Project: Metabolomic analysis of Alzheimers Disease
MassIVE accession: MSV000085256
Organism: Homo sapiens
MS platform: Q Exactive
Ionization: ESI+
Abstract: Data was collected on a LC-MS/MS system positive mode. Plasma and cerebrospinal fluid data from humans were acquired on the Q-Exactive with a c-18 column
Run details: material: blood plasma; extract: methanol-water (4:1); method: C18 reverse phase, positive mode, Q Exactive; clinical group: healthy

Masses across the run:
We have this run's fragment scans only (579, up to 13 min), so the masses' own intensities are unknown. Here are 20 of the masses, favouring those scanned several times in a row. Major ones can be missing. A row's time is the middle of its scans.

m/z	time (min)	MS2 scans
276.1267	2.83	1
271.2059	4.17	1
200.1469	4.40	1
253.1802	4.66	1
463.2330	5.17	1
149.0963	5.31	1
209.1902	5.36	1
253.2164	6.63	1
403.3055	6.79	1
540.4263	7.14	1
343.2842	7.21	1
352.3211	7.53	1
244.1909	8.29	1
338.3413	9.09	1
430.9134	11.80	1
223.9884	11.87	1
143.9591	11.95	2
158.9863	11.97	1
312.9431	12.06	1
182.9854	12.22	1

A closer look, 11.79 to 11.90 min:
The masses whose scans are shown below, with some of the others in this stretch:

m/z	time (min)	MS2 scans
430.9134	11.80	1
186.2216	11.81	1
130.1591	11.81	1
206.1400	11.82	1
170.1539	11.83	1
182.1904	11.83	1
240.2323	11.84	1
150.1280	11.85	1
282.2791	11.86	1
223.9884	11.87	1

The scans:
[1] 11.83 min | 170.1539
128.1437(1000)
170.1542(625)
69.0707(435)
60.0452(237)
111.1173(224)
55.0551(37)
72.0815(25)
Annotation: The ion is C10H20NO+. Estimated probability 1.00.
Peaks:
  60.0452 C2H6NO+
  69.0707 C5H9+
  111.1173 C8H15+ (loss of C2H5NO)
  128.1437 C8H18N+ (loss of C2H2O)
  170.1542 C10H20NO+ precursor

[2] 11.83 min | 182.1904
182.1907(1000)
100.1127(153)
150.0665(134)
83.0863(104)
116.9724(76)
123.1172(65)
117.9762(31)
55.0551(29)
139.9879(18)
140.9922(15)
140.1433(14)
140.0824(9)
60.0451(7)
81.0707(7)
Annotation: The ion is C12H24N+. Estimated probability 1.00. Likely class: Organonitrogen compounds.
Peaks:
  55.0551 C4H7+
  81.0707 C6H9+
  83.0863 C6H11+ (loss of C6H13N)
  100.1127 C6H14N+ (loss of C6H10)
  123.1172 C9H15+ (loss of C3H9N)
  140.1433 C9H18N+ (loss of C3H6)
  182.1907 C12H24N+ precursor

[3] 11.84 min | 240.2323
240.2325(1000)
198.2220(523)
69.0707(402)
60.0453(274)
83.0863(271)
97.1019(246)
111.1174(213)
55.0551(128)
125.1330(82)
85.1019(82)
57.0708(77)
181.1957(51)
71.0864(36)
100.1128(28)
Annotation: The ion is C15H30NO+. Estimated probability 1.00.
Peaks:
  55.0551 C4H7+
  57.0708 C4H9+
  60.0453 C2H6NO+
  69.0707 C5H9+
  71.0864 C5H11+
  83.0863 C6H11+
  85.1019 C6H13+
  97.1019 C7H13+
  100.1128 C6H14N+
  111.1174 C8H15+
  125.1330 C9H17+
  181.1957 C13H25+ (loss of C2H5NO)
  198.2220 C13H28N+ (loss of C2H2O)
  240.2325 C15H30NO+ precursor

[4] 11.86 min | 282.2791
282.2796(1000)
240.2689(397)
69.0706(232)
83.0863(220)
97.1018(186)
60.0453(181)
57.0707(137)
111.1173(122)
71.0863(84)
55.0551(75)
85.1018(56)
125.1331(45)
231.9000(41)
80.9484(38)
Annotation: The ion is C18H36NO+. Estimated probability 1.00.
Peaks:
  55.0551 C4H7+
  57.0707 C4H9+
  60.0453 C2H6NO+
  69.0706 C5H9+
  71.0863 C5H11+
  83.0863 C6H11+
  85.1018 C6H13+
  97.1018 C7H13+
  111.1173 C8H15+
  125.1331 C9H17+
  240.2689 C16H34N+ (loss of C2H2O)
  282.2796 C18H36NO+ precursor
Chance of each structure:
  0.44 N-[(E)-hexadec-2-enyl]acetamide, CCCCCCCCCCCCCC=CCNC(C)=O as [M+H]+
  0.08 N-[(2S,3R)-3-hydroxyhexadecan-2-yl]acetamide, CCCCCCCCCCCCCC(O)C(C)NC(C)=O as [M+H-H2O]+
  0.48 none of these

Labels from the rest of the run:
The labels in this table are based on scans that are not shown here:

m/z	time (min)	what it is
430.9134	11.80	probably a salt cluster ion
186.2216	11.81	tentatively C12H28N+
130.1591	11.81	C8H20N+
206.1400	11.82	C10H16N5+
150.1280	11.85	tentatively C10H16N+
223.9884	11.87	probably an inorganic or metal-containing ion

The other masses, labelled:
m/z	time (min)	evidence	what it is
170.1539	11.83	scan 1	C10H20NO+
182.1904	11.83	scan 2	C12H24N+
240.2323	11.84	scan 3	C15H30NO+
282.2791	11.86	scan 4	C18H36NO+